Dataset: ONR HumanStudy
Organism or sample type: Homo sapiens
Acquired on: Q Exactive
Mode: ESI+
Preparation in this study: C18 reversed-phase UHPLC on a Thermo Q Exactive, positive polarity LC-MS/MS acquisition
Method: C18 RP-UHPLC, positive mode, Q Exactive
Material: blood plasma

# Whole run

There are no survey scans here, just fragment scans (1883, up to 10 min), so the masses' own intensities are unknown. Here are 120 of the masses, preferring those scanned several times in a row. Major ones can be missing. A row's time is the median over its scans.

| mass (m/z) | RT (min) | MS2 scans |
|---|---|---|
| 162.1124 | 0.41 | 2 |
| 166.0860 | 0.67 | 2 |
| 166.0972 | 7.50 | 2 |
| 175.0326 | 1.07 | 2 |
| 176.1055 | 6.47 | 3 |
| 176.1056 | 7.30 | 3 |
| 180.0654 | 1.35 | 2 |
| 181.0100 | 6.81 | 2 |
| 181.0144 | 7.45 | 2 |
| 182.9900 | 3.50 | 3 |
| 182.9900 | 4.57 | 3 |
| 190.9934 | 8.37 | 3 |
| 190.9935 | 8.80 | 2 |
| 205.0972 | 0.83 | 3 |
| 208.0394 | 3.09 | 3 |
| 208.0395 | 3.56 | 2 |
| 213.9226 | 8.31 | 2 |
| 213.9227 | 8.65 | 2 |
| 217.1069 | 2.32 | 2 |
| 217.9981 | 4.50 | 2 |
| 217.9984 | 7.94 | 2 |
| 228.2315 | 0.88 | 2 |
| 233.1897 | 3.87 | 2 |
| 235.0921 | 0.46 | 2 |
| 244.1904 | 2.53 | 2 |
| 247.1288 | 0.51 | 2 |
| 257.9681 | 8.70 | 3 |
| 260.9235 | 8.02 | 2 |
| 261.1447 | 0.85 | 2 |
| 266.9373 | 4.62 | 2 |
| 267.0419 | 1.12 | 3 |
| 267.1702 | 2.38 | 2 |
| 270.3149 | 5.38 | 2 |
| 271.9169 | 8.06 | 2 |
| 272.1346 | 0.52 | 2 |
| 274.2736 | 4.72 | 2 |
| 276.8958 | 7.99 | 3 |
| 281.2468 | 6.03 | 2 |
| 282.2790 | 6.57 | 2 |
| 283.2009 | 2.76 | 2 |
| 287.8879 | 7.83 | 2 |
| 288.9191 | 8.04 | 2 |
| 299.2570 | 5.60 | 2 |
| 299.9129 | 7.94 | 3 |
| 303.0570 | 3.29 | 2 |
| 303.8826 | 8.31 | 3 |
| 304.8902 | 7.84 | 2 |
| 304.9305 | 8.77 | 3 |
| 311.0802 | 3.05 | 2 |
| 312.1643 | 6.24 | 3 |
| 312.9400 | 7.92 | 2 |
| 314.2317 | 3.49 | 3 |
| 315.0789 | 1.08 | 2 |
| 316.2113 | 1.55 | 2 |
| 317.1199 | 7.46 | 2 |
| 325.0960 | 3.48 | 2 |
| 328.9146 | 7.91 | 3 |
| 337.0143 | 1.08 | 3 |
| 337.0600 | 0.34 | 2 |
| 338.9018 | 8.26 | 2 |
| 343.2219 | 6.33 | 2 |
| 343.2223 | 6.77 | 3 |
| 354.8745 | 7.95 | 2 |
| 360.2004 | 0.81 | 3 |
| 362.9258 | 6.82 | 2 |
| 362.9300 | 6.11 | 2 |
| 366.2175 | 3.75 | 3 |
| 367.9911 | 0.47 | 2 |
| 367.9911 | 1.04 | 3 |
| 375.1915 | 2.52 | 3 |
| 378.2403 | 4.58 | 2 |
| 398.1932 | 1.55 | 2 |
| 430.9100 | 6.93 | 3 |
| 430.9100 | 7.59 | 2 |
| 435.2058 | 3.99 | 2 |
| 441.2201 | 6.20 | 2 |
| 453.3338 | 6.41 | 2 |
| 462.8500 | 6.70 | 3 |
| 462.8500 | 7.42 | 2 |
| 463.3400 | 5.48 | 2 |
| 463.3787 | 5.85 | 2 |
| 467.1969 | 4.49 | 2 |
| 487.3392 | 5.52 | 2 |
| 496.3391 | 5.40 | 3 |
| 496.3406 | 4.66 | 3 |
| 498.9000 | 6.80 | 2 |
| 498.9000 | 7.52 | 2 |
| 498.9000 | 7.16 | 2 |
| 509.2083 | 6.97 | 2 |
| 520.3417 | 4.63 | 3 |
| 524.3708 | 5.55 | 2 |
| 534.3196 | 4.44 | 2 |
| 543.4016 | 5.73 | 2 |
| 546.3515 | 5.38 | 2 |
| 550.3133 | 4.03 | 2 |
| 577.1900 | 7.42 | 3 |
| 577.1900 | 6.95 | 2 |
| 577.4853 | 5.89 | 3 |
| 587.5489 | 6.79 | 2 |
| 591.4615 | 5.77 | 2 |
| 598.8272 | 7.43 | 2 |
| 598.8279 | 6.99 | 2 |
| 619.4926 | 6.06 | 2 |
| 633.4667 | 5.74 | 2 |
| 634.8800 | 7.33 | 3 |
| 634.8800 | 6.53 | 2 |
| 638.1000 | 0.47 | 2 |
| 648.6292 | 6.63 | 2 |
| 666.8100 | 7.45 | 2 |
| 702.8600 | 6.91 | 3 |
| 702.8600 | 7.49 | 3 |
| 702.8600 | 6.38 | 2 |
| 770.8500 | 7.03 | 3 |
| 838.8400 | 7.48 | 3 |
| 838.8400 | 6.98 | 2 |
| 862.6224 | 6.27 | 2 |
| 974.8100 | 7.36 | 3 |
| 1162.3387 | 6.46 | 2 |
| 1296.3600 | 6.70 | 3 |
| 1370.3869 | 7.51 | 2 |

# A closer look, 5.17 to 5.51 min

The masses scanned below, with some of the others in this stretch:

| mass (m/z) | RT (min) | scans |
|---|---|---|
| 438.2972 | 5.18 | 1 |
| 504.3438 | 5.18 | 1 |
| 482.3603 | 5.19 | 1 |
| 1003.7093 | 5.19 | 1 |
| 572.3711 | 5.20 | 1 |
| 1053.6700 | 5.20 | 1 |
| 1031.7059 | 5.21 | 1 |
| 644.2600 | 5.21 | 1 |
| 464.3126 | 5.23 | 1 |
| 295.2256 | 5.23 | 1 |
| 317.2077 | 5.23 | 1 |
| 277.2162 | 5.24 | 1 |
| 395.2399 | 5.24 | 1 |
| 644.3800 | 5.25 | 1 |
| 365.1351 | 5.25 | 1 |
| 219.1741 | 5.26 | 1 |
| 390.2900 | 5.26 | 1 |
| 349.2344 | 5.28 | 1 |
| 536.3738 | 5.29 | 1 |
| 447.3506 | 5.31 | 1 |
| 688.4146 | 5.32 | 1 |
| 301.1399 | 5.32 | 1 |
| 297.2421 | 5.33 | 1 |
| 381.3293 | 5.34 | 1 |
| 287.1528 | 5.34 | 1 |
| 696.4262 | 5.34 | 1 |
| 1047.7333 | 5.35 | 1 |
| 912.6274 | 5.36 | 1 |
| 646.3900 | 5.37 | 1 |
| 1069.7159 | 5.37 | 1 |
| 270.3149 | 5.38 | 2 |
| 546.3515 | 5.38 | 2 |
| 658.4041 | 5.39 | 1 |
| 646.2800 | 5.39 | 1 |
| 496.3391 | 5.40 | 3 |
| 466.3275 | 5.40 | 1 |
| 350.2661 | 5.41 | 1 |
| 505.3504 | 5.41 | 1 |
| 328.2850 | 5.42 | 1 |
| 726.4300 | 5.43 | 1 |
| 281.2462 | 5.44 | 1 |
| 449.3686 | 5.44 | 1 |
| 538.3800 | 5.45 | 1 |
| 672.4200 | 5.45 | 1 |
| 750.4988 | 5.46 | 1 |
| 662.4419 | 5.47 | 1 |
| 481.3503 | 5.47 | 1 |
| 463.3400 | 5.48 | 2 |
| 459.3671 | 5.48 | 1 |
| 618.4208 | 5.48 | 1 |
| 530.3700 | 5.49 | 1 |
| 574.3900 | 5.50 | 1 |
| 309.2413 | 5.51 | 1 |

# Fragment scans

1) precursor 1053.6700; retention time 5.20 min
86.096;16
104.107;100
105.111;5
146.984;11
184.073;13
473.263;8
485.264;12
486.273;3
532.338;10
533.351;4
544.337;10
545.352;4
By mass alone: 104.107 C5H14NO+, 86.096 C5H12N+. Possible markers: 104.107 (choline). No formula scored well. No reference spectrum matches.

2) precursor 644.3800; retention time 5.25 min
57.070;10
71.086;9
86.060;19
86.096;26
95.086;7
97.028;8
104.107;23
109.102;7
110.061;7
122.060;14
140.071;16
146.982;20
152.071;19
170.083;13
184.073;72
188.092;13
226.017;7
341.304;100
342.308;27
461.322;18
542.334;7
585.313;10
Ion formula C29H59NO12P+; adduct and structure open. (p = 0.94). Class: Glycerophospholipids.
Candidates for C29H58NO12P [M+H]+, with the chance of each:
CCCCCCCCCCCCCCCCCC(=O)OC(CO)COP(=O)(O)OCCNCC1(O)OCC(O)C(O)C1O 0.10
CCCCCCCCCCCCCCCCCC(=O)OCC(O)COP(=O)(O)OCCNCC1(O)OCC(O)C(O)C1O 0.09
CCCCCCCCCCCCCCCCCC(=O)OCC(O)COP(=O)(O)OCCNC1OC(CO)C(O)C(O)C1O (in silico) 0.04
CCCCCCCCCCCCCCCCCC(=O)OC(CO)COP(=O)(O)OCCNC1OC(CO)C(O)C(O)C1O (in silico) 0.03
something else 0.74
Annotated peaks:
542.334 = C28H48NO9+
341.304 = C21H41O3+
188.092 = C8H14NO4+
184.073 = C5H15NO4P+
152.071 = C8H10NO2+
140.071 = C7H10NO2+
122.060 = C7H8NO+
104.107 = C5H14NO+
97.028 = C5H5O2+
95.086 = C7H11+
86.096 = C5H12N+
86.060 = C4H8NO+
71.086 = C5H11+
57.070 = C4H9+

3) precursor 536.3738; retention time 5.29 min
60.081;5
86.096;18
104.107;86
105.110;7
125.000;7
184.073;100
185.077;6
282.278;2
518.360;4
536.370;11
Ion C27H55NO7P+, likely [M+H]+ of C27H54NO7P; structure open. (p = 0.97). Class: Glycerophospholipids.
Candidates for C27H54NO7P [M+H]+, with the chance of each:
CCCCCCC1CC1CCCCCCCCCC(=O)OCC(O)COP(=O)([O-])OCC[N+](C)(C)C 0.13
something else 0.87
Annotated peaks:
536.370 = C27H55NO7P+ (precursor)
184.073 = C5H15NO4P+
125.000 = C2H6O4P+
104.107 = C5H14NO+
86.096 = C5H12N+
60.081 = C3H10N+

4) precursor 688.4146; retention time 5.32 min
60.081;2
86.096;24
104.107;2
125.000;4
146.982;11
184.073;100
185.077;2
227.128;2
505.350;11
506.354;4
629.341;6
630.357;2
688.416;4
Best ion formula, uncertain: C33H64NNaO10P+. (p = 0.65). Class: Glycerophospholipids.
Annotated peaks:
688.416 = C33H64NNaO10P+ (precursor)
629.341 = C30H55NaO10P+
146.982 = C2H5NaO4P+
86.096 = C5H12N+

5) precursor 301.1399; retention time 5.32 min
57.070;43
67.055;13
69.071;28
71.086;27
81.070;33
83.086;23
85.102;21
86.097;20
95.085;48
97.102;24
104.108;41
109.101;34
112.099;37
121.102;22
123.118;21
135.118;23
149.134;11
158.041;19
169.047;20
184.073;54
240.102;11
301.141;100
By mass alone: 109.101 C8H13+, 97.102 C7H13+, 95.085 C7H11+, 86.097 C5H12N+, 85.102 C6H13+, 83.086 C6H11+, 81.070 C6H9+, 71.086 C5H11+, 69.071 C5H9+, 67.055 C5H7+, 57.070 C4H9+. Tentative formulas, best first: C13H21N2O6+ 0.08. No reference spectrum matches.

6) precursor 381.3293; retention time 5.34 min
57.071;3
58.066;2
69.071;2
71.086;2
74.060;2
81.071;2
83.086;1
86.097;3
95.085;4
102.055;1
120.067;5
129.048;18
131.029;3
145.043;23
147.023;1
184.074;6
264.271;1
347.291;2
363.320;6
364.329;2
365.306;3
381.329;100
Precursor loses H2O to 363.320. By mass alone: 102.055 C4H8NO2+, 95.085 C7H11+, 86.097 C5H12N+, 83.086 C6H11+, 81.071 C6H9+, 74.060 C3H8NO+, 71.086 C5H11+, 69.071 C5H9+, 58.066 C3H8N+, 57.071 C4H9+. No formula scored well. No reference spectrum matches.

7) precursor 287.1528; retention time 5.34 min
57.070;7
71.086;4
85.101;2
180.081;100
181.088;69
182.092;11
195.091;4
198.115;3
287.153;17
Ion C20H19N2+, likely [M+H]+ of C20H18N2; structure open. (p = 0.72).
Annotated peaks:
287.153 = C20H19N2+ (precursor)
181.088 = C13H11N+•
180.081 = C13H10N+
71.086 = C5H11+
57.070 = C4H9+

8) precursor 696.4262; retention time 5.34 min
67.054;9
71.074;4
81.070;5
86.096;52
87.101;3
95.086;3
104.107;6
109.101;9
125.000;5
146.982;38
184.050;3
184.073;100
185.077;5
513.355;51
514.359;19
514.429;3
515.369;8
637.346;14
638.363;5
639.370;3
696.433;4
By mass alone: 109.101 C8H13+, 104.107 C5H14NO+, 86.096 C5H12N+, 67.054 C5H7+. No formula scored well. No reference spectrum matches.

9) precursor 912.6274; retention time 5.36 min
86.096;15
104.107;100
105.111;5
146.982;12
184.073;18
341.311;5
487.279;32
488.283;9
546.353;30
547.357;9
By mass alone: 104.107 C5H14NO+, 86.096 C5H12N+. Possible markers: 104.107 (choline). No formula scored well. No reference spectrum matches.

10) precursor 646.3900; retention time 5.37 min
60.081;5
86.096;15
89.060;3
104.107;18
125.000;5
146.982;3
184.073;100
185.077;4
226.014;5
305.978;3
By mass alone: 104.107 C5H14NO+, 86.096 C5H12N+, 60.081 C3H10N+. Possible markers: 104.107 (choline). No formula scored well. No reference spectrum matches.

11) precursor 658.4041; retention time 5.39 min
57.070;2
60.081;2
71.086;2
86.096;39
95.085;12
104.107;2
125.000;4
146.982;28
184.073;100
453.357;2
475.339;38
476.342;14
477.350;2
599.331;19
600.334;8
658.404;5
Precursor loses C3H9N to 599.331. By mass alone: 95.085 C7H11+, 86.096 C5H12N+. No formula scored well. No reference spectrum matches.

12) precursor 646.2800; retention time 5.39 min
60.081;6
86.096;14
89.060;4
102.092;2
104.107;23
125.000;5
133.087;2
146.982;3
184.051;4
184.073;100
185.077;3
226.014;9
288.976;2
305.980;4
By mass alone: 104.107 C5H14NO+, 86.096 C5H12N+, 60.081 C3H10N+. Possible markers: 104.107 (choline). No formula scored well. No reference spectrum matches.

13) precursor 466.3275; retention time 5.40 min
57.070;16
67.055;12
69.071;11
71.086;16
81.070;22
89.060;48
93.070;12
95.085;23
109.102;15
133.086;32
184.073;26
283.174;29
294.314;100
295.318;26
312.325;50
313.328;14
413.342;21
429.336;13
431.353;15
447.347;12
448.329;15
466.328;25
Likely the lipid LPE O-18:1 (C23H48NO6P, [M+H]+). (p = 0.80).
Annotated peaks:
466.328 = C23H49NO6P+ (precursor)
312.325 = C20H42NO+
294.314 = C20H40N+
184.073 = C5H15NO4P+
95.085 = C7H11+
93.070 = C7H9+
81.070 = C6H9+
71.086 = C5H11+
69.071 = C5H9+
67.055 = C5H7+
57.070 = C4H9+

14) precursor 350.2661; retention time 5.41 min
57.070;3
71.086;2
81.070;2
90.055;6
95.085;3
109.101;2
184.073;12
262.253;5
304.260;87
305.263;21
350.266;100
Ion C19H37NNaO3+, likely [M+Na]+ of C19H37NO3; structure open. This ion alone may not settle the call. (p = 0.79).
Annotated peaks:
350.266 = C19H37NNaO3+ (precursor)
304.260 = C18H35NNaO+
262.253 = C18H32N+
90.055 = C3H8NO2+

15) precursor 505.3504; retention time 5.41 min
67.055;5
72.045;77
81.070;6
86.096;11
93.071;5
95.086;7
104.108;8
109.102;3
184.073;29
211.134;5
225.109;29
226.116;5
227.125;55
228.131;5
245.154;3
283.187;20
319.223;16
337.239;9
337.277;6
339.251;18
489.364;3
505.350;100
By mass alone: 104.108 C5H14NO+, 95.086 C7H11+, 93.071 C7H9+, 86.096 C5H12N+, 81.070 C6H9+, 72.045 C3H6NO+, 67.055 C5H7+. No formula scored well. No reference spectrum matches.

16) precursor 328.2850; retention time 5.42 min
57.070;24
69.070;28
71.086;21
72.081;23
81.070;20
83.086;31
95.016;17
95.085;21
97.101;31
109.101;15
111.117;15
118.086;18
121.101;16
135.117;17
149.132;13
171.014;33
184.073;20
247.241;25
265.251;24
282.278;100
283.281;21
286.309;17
Ion C19H38NO3+, likely [M+H]+ of C19H37NO3; structure open. (p = 0.84).
Annotated peaks:
282.278 = C18H36NO+
265.251 = C18H33O+
247.241 = C18H31+
149.132 = C11H17+
135.117 = C10H15+
121.101 = C9H13+
118.086 = C5H12NO2+
111.117 = C8H15+
109.101 = C8H13+
97.101 = C7H13+
95.085 = C7H11+
83.086 = C6H11+
81.070 = C6H9+
72.081 = C4H10N+
71.086 = C5H11+
69.070 = C5H9+
57.070 = C4H9+

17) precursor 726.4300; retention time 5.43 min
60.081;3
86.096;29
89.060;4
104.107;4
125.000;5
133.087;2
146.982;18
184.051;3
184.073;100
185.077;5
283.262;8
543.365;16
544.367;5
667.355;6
Best ion formula, uncertain: C36H66NNaO10P+. (p = 0.79). Class: Glycerophospholipids.
Annotated peaks:
667.355 = C33H57NaO10P+
283.262 = C18H35O2+
146.982 = C2H5NaO4P+
104.107 = C5H14NO+
86.096 = C5H12N+

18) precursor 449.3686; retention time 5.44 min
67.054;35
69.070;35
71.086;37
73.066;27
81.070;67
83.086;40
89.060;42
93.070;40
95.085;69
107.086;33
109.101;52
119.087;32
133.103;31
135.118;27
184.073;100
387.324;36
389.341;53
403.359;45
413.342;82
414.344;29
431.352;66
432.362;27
By mass alone: 109.101 C8H13+, 107.086 C8H11+, 95.085 C7H11+, 93.070 C7H9+, 89.060 C4H9O2+, 83.086 C6H11+, 81.070 C6H9+, 73.066 C4H9O+, 71.086 C5H11+, 69.070 C5H9+, 67.054 C5H7+. Possible markers: 89.060 (polyethylene glycol unit). No formula scored well. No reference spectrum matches.

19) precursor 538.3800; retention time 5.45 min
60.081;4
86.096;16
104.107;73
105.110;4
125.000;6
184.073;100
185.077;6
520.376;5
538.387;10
By mass alone: 104.107 C5H14NO+, 86.096 C5H12N+. Possible markers: 104.107 (choline). No formula scored well. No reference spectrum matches.

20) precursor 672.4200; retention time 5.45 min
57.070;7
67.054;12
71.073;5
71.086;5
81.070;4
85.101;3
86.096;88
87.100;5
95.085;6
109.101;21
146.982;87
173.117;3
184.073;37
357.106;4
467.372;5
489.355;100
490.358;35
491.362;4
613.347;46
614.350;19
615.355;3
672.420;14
[M+Na]+ of PC 25:1;O, C33H64NO9P. (p = 0.94).
Annotated peaks:
672.420 = C33H64NNaO9P+ (precursor)
613.347 = C30H55NaO9P+
357.106 = C14H23NaO7P+
146.982 = C2H5NaO4P+
109.101 = C8H13+
95.085 = C7H11+
86.096 = C5H12N+
81.070 = C6H9+
71.086 = C5H11+
67.054 = C5H7+
57.070 = C4H9+

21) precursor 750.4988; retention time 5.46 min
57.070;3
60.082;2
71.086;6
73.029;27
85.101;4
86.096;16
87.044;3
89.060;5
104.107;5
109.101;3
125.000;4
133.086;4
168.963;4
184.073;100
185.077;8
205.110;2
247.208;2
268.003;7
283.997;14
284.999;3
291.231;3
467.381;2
By mass alone: 104.107 C5H14NO+, 89.060 C4H9O2+, 86.096 C5H12N+, 73.029 C3H5O2+, 71.086 C5H11+. No formula scored well. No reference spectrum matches.

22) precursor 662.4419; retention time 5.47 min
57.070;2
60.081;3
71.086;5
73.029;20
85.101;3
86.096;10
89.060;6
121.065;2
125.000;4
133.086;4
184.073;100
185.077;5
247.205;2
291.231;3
By mass alone: 89.060 C4H9O2+, 86.096 C5H12N+, 73.029 C3H5O2+, 71.086 C5H11+. No formula scored well. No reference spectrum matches.

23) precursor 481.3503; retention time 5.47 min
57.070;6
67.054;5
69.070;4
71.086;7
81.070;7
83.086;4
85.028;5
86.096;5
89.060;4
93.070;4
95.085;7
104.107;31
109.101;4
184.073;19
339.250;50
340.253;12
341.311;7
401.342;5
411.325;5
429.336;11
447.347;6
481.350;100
By mass alone: 109.101 C8H13+, 104.107 C5H14NO+, 95.085 C7H11+, 93.070 C7H9+, 89.060 C4H9O2+, 86.096 C5H12N+, 85.028 C4H5O2+, 83.086 C6H11+, 81.070 C6H9+, 71.086 C5H11+, 69.070 C5H9+, 67.054 C5H7+, 57.070 C4H9+. Possible markers: 104.107 (choline). No formula scored well. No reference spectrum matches.

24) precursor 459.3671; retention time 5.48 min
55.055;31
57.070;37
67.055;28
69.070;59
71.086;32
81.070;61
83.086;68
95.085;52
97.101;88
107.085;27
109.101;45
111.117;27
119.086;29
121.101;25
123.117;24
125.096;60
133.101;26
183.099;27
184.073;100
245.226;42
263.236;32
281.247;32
By mass alone: 133.101 C10H13+, 123.117 C9H15+, 121.101 C9H13+, 119.086 C9H11+, 111.117 C8H15+, 109.101 C8H13+, 107.085 C8H11+, 97.101 C7H13+, 95.085 C7H11+, 83.086 C6H11+, 81.070 C6H9+, 71.086 C5H11+, 69.070 C5H9+, 67.055 C5H7+, 57.070 C4H9+, 55.055 C4H7+. No formula scored well. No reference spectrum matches.

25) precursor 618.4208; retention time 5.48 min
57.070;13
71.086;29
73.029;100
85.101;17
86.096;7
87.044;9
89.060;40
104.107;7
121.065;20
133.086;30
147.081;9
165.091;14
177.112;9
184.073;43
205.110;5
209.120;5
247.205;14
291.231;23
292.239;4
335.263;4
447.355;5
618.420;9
By mass alone: 104.107 C5H14NO+, 89.060 C4H9O2+, 87.044 C4H7O2+, 86.096 C5H12N+, 85.101 C6H13+, 73.029 C3H5O2+, 71.086 C5H11+, 57.070 C4H9+. Possible markers: 89.060 (polyethylene glycol unit). No formula scored well. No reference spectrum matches.

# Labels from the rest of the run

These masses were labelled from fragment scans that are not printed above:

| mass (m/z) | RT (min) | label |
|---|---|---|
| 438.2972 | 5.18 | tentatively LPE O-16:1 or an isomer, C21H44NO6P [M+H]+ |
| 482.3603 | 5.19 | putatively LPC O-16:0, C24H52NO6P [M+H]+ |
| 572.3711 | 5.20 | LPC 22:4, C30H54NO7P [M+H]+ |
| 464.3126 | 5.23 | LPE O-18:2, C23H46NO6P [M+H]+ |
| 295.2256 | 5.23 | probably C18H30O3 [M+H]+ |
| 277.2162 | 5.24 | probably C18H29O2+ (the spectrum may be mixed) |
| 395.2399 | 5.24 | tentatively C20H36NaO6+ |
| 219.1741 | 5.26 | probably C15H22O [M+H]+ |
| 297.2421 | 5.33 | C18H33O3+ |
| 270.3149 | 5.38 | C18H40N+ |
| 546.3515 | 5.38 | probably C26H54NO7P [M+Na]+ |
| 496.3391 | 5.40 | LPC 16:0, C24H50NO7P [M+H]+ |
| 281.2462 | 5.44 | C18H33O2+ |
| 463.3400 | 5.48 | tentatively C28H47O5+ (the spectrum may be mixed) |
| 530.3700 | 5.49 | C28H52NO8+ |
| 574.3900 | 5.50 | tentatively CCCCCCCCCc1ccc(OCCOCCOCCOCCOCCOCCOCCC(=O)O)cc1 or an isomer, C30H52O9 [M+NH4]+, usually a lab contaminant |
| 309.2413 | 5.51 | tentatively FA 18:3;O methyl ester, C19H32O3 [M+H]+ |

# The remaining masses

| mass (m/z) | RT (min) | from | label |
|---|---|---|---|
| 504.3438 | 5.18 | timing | probably [M+Na]+ of the molecule that gives 482.3603 (putatively LPC O-16:0) |
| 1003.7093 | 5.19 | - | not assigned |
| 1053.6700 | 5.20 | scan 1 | not assigned |
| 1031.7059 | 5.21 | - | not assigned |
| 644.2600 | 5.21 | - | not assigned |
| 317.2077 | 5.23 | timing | probably [M+Na]+ of the molecule that gives 295.2256 (C18H30O3) |
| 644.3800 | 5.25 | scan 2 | C29H59NO12P+ |
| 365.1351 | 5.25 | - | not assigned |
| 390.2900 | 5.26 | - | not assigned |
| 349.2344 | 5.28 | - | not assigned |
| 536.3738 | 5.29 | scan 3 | probably C27H54NO7P [M+H]+ |
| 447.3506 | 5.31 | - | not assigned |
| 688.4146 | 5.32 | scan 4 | tentatively C33H64NNaO10P+ |
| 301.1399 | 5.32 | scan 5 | not assigned |
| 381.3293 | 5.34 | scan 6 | not assigned |
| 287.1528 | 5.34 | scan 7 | probably C20H18N2 [M+H]+ |
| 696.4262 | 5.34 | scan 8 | not assigned |
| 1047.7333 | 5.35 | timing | probably [2M+H]+ of the molecule that gives 546.3515 (C26H54NO7P) |
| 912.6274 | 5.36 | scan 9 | not assigned |
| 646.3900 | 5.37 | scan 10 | not assigned |
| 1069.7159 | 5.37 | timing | probably [2M+Na]+ of the molecule that gives 546.3515 (C26H54NO7P) |
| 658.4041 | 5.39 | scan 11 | not assigned |
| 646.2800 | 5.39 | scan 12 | not assigned |
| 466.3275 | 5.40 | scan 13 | likely LPE O-18:1, C23H48NO6P [M+H]+ |
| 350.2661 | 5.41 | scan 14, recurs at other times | probably C19H37NO3 [M+Na]+ (perhaps background, or a peak's tail) |
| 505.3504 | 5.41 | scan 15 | not assigned |
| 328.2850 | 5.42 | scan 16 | probably C19H37NO3 [M+H]+ |
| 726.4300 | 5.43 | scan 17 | tentatively C36H66NNaO10P+ |
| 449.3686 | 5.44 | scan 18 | not assigned |
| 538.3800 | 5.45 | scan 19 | not assigned |
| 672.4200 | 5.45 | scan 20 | PC 25:1;O, C33H64NO9P [M+Na]+ |
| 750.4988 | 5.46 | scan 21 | not assigned |
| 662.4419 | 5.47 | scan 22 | not assigned |
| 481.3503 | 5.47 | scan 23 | not assigned |
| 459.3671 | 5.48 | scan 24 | not assigned |
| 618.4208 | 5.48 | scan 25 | not assigned |

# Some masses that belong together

- At 5.19 min, 2 masses probably come from one molecule, putatively LPC O-16:0 (C24H52NO6P): 482.3603 [M+H]+ and 504.3438 [M+Na]+.
- At 5.23 min, 2 masses probably come from one molecule, C18H30O3: 295.2256 [M+H]+ and 317.2077 [M+Na]+.
- At 5.38 min, 3 masses probably come from one molecule, C26H54NO7P: 546.3515 [M+Na]+, 1047.7333 [2M+H]+ and 1069.7159 [2M+Na]+.